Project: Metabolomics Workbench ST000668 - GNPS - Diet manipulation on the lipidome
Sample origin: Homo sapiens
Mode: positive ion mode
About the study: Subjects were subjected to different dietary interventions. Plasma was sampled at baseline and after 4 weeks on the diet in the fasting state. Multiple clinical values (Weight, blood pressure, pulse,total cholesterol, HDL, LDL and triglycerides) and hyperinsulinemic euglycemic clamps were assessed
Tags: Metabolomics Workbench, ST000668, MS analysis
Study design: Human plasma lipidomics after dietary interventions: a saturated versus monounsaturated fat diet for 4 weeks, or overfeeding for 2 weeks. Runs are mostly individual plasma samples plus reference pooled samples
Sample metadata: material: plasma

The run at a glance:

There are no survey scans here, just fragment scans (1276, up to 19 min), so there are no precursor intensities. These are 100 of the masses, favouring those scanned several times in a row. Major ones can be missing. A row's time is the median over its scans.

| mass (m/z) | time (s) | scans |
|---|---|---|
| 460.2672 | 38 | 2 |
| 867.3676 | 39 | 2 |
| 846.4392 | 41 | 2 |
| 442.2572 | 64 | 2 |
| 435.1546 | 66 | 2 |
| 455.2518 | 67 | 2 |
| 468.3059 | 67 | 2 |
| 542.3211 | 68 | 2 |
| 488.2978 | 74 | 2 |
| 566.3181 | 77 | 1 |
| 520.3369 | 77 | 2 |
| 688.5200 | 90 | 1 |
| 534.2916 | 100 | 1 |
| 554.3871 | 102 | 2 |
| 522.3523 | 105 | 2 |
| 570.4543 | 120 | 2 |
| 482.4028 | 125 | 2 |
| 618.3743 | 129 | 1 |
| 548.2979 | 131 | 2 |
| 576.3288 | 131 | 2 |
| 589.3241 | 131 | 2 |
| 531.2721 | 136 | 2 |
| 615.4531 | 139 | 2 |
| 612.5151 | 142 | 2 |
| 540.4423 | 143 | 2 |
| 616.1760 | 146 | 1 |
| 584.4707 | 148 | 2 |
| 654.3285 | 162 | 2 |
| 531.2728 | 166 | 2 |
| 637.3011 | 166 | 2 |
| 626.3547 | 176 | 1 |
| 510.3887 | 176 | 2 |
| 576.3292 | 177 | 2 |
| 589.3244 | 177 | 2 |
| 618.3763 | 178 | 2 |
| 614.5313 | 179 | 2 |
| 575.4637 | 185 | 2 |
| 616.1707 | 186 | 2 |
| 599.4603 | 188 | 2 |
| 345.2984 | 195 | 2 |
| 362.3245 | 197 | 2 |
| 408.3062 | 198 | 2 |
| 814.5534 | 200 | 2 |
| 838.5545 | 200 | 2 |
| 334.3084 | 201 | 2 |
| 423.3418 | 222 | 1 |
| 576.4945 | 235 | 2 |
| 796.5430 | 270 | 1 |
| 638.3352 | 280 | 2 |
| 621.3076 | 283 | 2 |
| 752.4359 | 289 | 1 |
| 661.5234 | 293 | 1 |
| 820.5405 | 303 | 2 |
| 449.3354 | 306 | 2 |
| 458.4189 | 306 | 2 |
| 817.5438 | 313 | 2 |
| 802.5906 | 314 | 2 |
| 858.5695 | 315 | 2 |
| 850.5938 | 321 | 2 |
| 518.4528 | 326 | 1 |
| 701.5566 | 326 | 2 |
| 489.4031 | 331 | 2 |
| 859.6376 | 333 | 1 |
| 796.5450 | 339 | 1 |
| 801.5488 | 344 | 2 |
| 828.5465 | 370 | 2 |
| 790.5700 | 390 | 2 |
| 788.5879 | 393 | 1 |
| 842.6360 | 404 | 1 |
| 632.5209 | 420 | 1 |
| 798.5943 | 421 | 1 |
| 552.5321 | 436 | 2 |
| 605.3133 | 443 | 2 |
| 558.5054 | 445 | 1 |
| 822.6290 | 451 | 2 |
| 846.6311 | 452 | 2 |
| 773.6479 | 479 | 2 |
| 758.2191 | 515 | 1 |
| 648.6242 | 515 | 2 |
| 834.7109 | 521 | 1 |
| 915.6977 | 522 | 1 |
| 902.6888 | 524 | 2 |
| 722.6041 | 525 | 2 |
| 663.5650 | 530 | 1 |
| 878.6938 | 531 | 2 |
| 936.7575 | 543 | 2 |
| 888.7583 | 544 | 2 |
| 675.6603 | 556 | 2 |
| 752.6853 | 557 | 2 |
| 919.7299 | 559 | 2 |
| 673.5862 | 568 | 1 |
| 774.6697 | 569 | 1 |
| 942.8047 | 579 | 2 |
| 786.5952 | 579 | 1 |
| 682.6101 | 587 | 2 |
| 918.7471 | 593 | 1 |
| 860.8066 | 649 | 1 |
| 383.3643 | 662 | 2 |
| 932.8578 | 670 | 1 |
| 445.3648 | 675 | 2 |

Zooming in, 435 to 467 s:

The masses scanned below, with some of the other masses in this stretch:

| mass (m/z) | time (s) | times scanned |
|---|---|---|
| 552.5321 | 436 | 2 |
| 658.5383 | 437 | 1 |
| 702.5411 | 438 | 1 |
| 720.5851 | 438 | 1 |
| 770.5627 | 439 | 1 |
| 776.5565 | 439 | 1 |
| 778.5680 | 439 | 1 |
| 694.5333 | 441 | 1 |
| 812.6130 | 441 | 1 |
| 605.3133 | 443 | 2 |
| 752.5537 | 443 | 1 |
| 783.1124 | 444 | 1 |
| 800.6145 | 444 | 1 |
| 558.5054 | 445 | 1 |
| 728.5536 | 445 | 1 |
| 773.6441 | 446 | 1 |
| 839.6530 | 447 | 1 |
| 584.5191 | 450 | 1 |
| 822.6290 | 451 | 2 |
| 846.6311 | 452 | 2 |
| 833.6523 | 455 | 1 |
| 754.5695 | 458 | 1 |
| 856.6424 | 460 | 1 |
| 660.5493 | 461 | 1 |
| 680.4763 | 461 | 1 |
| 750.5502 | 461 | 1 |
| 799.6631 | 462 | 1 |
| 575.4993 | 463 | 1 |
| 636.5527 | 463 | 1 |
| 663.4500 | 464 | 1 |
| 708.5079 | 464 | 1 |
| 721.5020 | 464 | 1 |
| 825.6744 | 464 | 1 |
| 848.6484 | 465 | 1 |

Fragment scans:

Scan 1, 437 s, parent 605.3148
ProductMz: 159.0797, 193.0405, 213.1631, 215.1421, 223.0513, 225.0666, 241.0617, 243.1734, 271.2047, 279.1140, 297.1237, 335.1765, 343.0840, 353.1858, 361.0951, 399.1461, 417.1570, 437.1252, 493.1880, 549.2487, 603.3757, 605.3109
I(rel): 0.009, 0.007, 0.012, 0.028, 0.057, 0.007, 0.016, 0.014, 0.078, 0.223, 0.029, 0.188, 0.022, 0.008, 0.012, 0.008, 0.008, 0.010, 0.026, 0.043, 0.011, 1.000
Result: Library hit: Bis (2,4-di-tert-butylphenyl) pentaerythritol diphosphite; C33H50O6P2; [M+H]+; CC(C)(C)c1ccc(OP2OCC3(CO2)COP(Oc2ccc(C(C)(C)C)cc2C(C)(C)C)OC3)c(C(C)(C)C)c1.
Peaks: 159.0797: C11H11O+ | 213.1631: C16H21+ | 215.1421: C15H19O+ | 223.0513: C11H12O3P+ | 243.1734: C17H23O+ | 271.2047: C19H27O+ | 279.1140: C15H20O3P+ | 335.1765: C19H28O3P+ | 605.3109: C33H51O6P2+ precursor

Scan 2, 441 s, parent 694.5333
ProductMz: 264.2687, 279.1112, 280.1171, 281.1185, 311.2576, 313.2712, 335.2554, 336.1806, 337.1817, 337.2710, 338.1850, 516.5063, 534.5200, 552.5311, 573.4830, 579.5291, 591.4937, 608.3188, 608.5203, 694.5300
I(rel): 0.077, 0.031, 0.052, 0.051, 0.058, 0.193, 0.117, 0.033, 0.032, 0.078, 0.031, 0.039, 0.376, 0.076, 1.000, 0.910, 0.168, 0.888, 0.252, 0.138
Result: Best ion formula, uncertain: C37H77NO8P+.

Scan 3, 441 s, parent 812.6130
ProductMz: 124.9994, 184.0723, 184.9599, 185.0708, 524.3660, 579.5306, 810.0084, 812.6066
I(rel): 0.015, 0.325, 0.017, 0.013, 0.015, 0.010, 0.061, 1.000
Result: Lipid: PC 38:3 (C46H86NO8P, [M+H]+). Sum composition; the individual chains are not resolved.
Peaks: 124.9994: C2H6O4P+ | 184.0723: C5H15NO4P+ | 812.6066: C46H87NO8P+ precursor

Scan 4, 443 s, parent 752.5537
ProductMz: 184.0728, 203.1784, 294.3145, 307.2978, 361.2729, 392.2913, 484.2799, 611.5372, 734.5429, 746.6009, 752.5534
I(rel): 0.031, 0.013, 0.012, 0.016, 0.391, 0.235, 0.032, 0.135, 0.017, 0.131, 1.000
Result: Ion formula C43H79NO7P+; adduct and structure open. Estimated probability 0.99. Likely class: Glycerophospholipids.
Peaks: 184.0728: C5H15NO4P+ | 361.2729: C23H37O3+ | 392.2913: C20H43NO4P+ | 484.2799: C25H43NO6P+ | 611.5372: C41H71O3+ (loss of C2H8NO4P) | 734.5429: C43H77NO6P+ (loss of H2O) | 752.5534: C43H79NO7P+ precursor

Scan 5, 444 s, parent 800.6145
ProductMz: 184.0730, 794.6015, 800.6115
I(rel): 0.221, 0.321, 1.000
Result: Ion formula C45H87NO8P+; adduct and structure open. This scan alone may not settle the call.

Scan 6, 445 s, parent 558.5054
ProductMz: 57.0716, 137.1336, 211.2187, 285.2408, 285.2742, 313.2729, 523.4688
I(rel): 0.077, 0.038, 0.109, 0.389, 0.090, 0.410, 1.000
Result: Lipid: DG 14:0_16:0 (C33H64O5, [M+NH4]+). The spectrum gives chain length, not branching or attachment site.
Peaks: 285.2408: C17H33O3+ | 313.2729: C19H37O3+ | 523.4688: C33H63O4+ (loss of H2O + NH3)

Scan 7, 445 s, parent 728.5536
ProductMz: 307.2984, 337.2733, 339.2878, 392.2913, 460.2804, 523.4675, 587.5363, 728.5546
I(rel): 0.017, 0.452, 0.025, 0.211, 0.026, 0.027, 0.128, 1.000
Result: Ion formula C41H79NO7P+; adduct and structure open. Estimated probability 0.99. Likely class: Glycerophospholipids.
Peaks: 337.2733: C21H37O3+ | 339.2878: C21H39O3+ | 392.2913: C20H43NO4P+ | 460.2804: C23H43NO6P+ | 587.5363: C39H71O3+ (loss of C2H8NO4P) | 728.5546: C41H79NO7P+ precursor

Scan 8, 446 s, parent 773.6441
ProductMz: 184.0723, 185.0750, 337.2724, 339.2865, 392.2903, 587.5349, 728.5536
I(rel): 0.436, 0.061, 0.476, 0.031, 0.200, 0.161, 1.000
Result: Best ion formula, uncertain: C44H90N2O6P+. This scan alone may not settle the call.

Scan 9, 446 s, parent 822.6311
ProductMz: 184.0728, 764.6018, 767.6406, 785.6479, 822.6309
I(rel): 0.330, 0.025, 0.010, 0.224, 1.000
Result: [M+H]+ of PC O-40:5, C48H88NO7P (rule-based lipid annotation).
Peaks: 184.0728: C5H15NO4P+ | 822.6309: C48H89NO7P+ precursor

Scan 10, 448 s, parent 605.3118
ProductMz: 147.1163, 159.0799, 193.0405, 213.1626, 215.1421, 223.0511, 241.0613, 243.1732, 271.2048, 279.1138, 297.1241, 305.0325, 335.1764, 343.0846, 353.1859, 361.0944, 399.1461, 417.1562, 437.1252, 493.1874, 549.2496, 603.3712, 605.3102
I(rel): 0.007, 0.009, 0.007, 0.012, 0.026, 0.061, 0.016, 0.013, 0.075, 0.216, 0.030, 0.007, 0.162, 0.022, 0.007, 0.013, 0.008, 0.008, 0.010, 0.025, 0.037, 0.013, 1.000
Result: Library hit: Bis (2,4-di-tert-butylphenyl) pentaerythritol diphosphite; C33H50O6P2; [M+H]+; CC(C)(C)c1ccc(OP2OCC3(CO2)COP(Oc2ccc(C(C)(C)C)cc2C(C)(C)C)OC3)c(C(C)(C)C)c1. No standard was run, so an isomer is possible.
Peaks: 159.0799: C11H11O+ | 213.1626: C16H21+ | 215.1421: C15H19O+ | 223.0511: C11H12O3P+ | 243.1732: C17H23O+ | 271.2048: C19H27O+ | 279.1138: C15H20O3P+ | 335.1764: C19H28O3P+ | 605.3102: C33H51O6P2+ precursor

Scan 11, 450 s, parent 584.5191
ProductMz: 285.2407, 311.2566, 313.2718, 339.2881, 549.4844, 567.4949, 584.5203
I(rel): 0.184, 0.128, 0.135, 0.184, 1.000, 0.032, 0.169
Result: Ion C35H70NO5+, likely [M+NH4]+ of C35H66O5; structure open. Estimated probability 1.00. Likely class: Glycerolipids.
Peaks: 285.2407: C17H33O3+ | 311.2566: C19H35O3+ | 313.2718: C19H37O3+ | 339.2881: C21H39O3+ | 549.4844: C35H65O4+ (loss of H2O + NH3) | 584.5203: C35H70NO5+ precursor

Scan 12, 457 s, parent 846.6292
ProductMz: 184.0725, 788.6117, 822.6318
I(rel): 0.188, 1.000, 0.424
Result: Best ion formula, uncertain: C50H89NO7P+. This scan alone may not settle the call.

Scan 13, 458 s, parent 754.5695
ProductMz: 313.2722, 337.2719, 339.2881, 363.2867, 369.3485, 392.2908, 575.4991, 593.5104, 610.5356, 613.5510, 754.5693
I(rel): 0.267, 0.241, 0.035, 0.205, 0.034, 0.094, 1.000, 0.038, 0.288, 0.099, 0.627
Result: Best ion formula, uncertain: C43H81NO7P+. Estimated probability 0.90. Likely class: Glycerophospholipids.
Peaks: 313.2722: C19H37O3+ | 337.2719: C21H37O3+ | 363.2867: C23H39O3+ | 392.2908: C20H43NO4P+ | 575.4991: C37H67O4+ (loss of C6H14NO3P) | 613.5510: C41H73O3+ (loss of C2H8NO4P) | 754.5693: C43H81NO7P+ precursor

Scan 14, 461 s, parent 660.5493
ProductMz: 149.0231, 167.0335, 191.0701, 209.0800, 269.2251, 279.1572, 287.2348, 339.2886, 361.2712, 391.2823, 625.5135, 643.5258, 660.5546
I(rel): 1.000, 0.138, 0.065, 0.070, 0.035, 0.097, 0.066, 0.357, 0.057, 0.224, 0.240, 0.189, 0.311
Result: Lipid: DG 18:1_20:4 (C41H70O5, [M+NH4]+). Double-bond positions are not determined.
Peaks: 149.0231: C8H5O3+ | 167.0335: C8H7O4+ | 191.0701: C11H11O3+ | 209.0800: C11H13O4+ | 279.1572: C16H23O4+ | 287.2348: C20H31O+ | 339.2886: C21H39O3+ | 361.2712: C23H37O3+ | 391.2823: C24H39O4+ | 643.5258: C41H71O5+ (loss of NH3) | 660.5546: C41H74NO5+ precursor

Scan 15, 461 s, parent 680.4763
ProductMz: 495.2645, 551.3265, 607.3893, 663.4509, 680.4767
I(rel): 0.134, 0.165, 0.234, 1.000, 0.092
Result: [M+NH4]+ of C42H63O4P, probably Tris(2,4-di-tert-butylphenyl)phosphate, CC(C)(C)c1ccc(OP(=O)(Oc2ccc(C(C)(C)C)cc2C(C)(C)C)Oc2ccc(C(C)(C)C)cc2C(C)(C)C)c(C(C)(C)C)c1. Estimated probability 0.73. Likely class: Organic phosphoric acids and derivatives.
Candidates for C42H63O4P [M+NH4]+, with the chance of each: 73% Tris(2,4-di-tert-butylphenyl)phosphate, CC(C)(C)c1ccc(OP(=O)(Oc2ccc(C(C)(C)C)cc2C(C)(C)C)Oc2ccc(C(C)(C)C)cc2C(C)(C)C)c(C(C)(C)C)c1 | 4% tris(3,5-ditert-butylphenyl) phosphate, CC(C)(C)c1cc(OP(=O)(Oc2cc(C(C)(C)C)cc(C(C)(C)C)c2)Oc2cc(C(C)(C)C)cc(C(C)(C)C)c2)cc(C(C)(C)C)c1 | 23% other
Peaks: 495.2645: C30H40O4P+ (loss of C12H27N) | 551.3265: C34H48O4P+ (loss of C8H19N) | 607.3893: C38H56O4P+ (loss of C4H11N) | 663.4509: C42H64O4P+ (loss of NH3) | 680.4767: C42H67NO4P+ precursor

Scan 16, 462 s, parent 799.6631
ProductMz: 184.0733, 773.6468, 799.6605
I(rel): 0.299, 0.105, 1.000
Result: SM 41:2;O2, C46H91N2O6P, [M+H]+; sphingomyelin by its class-specific fragments.
Peaks: 184.0733: C5H15NO4P+ | 773.6468: C44H90N2O6P+ (loss of C2H2) | 799.6605: C46H92N2O6P+ precursor

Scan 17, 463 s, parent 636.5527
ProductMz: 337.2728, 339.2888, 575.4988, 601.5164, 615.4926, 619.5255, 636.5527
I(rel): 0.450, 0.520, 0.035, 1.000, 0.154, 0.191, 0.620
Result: diacylglycerol; DG 18:1_18:2; C39H70O5; [M+NH4]+. Chain lengths come from the fragments; sn-positions and double-bond positions are open.
Peaks: 337.2728: C21H37O3+ | 339.2888: C21H39O3+ | 601.5164: C39H69O4+ (loss of H2O + NH3) | 619.5255: C39H71O5+ (loss of NH3) | 636.5527: C39H74NO5+ precursor

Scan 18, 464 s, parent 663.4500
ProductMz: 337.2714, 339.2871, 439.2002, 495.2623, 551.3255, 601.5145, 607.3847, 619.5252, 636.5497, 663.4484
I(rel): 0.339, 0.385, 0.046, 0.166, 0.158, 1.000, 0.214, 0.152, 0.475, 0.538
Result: Elutes with scan 15, and the two masses fit one molecule, C42H63O4P, as [M+NH4]+ there and [M+H]+ here. That would make the ion C42H64O4P+.

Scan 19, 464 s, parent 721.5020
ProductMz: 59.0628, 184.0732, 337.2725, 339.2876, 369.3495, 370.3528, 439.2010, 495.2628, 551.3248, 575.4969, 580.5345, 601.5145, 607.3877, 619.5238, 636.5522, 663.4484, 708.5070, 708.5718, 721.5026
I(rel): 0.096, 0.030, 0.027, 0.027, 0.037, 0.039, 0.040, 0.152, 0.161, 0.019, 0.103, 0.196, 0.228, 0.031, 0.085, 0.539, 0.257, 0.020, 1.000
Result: Best ion formula, uncertain: C44H70N2O4P+. Another ion of the same compound would help confirm this. Estimated probability 0.56.
Peaks: 184.0732: C5H15NO4P+ | 369.3495: C27H45+ | 439.2010: C26H32O4P+ | 495.2628: C30H40O4P+ | 551.3248: C34H48O4P+ (loss of C10H22N2) | 607.3877: C38H56O4P+ (loss of C6H14N2) | 663.4484: C42H64O4P+ (loss of C2H6N2) | 721.5026: C44H70N2O4P+ precursor

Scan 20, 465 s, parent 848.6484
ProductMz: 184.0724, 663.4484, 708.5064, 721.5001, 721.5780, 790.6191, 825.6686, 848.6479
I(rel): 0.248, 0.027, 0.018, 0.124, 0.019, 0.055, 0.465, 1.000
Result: Lipid: PC O-42:6 (C50H90NO7P, [M+H]+). Only the total of carbons and double bonds is known.
Peaks: 184.0724: C5H15NO4P+ | 721.5001: C41H72NO7P+• | 790.6191: C48H87O6P+• | 848.6479: C50H91NO7P+ precursor

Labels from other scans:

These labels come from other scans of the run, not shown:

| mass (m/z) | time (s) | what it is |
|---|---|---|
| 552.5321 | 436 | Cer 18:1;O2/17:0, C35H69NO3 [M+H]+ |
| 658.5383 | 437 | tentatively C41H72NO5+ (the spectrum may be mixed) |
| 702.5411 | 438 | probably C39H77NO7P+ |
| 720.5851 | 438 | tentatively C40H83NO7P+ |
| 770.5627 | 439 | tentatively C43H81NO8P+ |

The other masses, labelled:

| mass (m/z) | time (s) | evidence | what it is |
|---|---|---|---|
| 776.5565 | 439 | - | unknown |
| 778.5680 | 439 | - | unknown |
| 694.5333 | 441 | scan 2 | tentatively C37H77NO8P+ |
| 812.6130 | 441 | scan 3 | PC 38:3, C46H86NO8P [M+H]+ |
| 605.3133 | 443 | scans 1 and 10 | putatively Bis (2,4-di-tert-butylphenyl) pentaerythritol diphosphite, C33H50O6P2 [M+H]+, usually a lab contaminant |
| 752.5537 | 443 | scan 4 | C43H79NO7P+ |
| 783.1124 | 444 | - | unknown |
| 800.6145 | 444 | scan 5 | probably C45H87NO8P+ |
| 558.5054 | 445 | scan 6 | DG 14:0_16:0, C33H64O5 [M+NH4]+ |
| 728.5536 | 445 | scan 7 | C41H79NO7P+ |
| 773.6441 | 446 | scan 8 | tentatively C44H90N2O6P+ |
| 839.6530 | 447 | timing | probably [M+NH4]+ of the molecule that gives 822.6290 (PC O-40:5) |
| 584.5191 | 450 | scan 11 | probably C35H66O5 [M+NH4]+ |
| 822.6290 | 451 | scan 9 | PC O-40:5, C48H88NO7P [M+H]+ |
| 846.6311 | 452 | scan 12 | tentatively C50H89NO7P+ |
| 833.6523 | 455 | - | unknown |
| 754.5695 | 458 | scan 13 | tentatively C43H81NO7P+ |
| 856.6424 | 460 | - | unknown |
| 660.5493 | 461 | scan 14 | DG 18:1_20:4, C41H70O5 [M+NH4]+ |
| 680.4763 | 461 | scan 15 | likely Tris(2,4-di-tert-butylphenyl)phosphate, C42H63O4P [M+NH4]+, usually a lab contaminant |
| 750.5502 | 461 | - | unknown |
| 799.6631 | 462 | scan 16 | SM 41:2;O2, C46H91N2O6P [M+H]+ |
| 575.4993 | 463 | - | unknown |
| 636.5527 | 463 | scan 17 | DG 18:1_18:2, C39H70O5 [M+NH4]+ |
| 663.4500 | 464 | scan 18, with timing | probably [M+H]+ of the molecule that gives 680.4763 (likely Tris(2,4-di-tert-butylphenyl)phosphate), usually a lab contaminant |
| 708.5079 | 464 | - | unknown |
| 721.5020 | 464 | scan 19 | tentatively C44H70N2O4P+ |
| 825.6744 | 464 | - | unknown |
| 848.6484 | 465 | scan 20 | PC O-42:6, C50H90NO7P [M+H]+ |

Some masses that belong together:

- At 451 s, 2 masses probably come from one molecule, PC O-40:5 (C48H88NO7P): 822.6290 [M+H]+ and 839.6530 [M+NH4]+.
- At 461 s, 2 masses probably come from one molecule, likely Tris(2,4-di-tert-butylphenyl)phosphate (C42H63O4P), usually a lab contaminant: 680.4763 [M+NH4]+ and 663.4500 [M+H]+.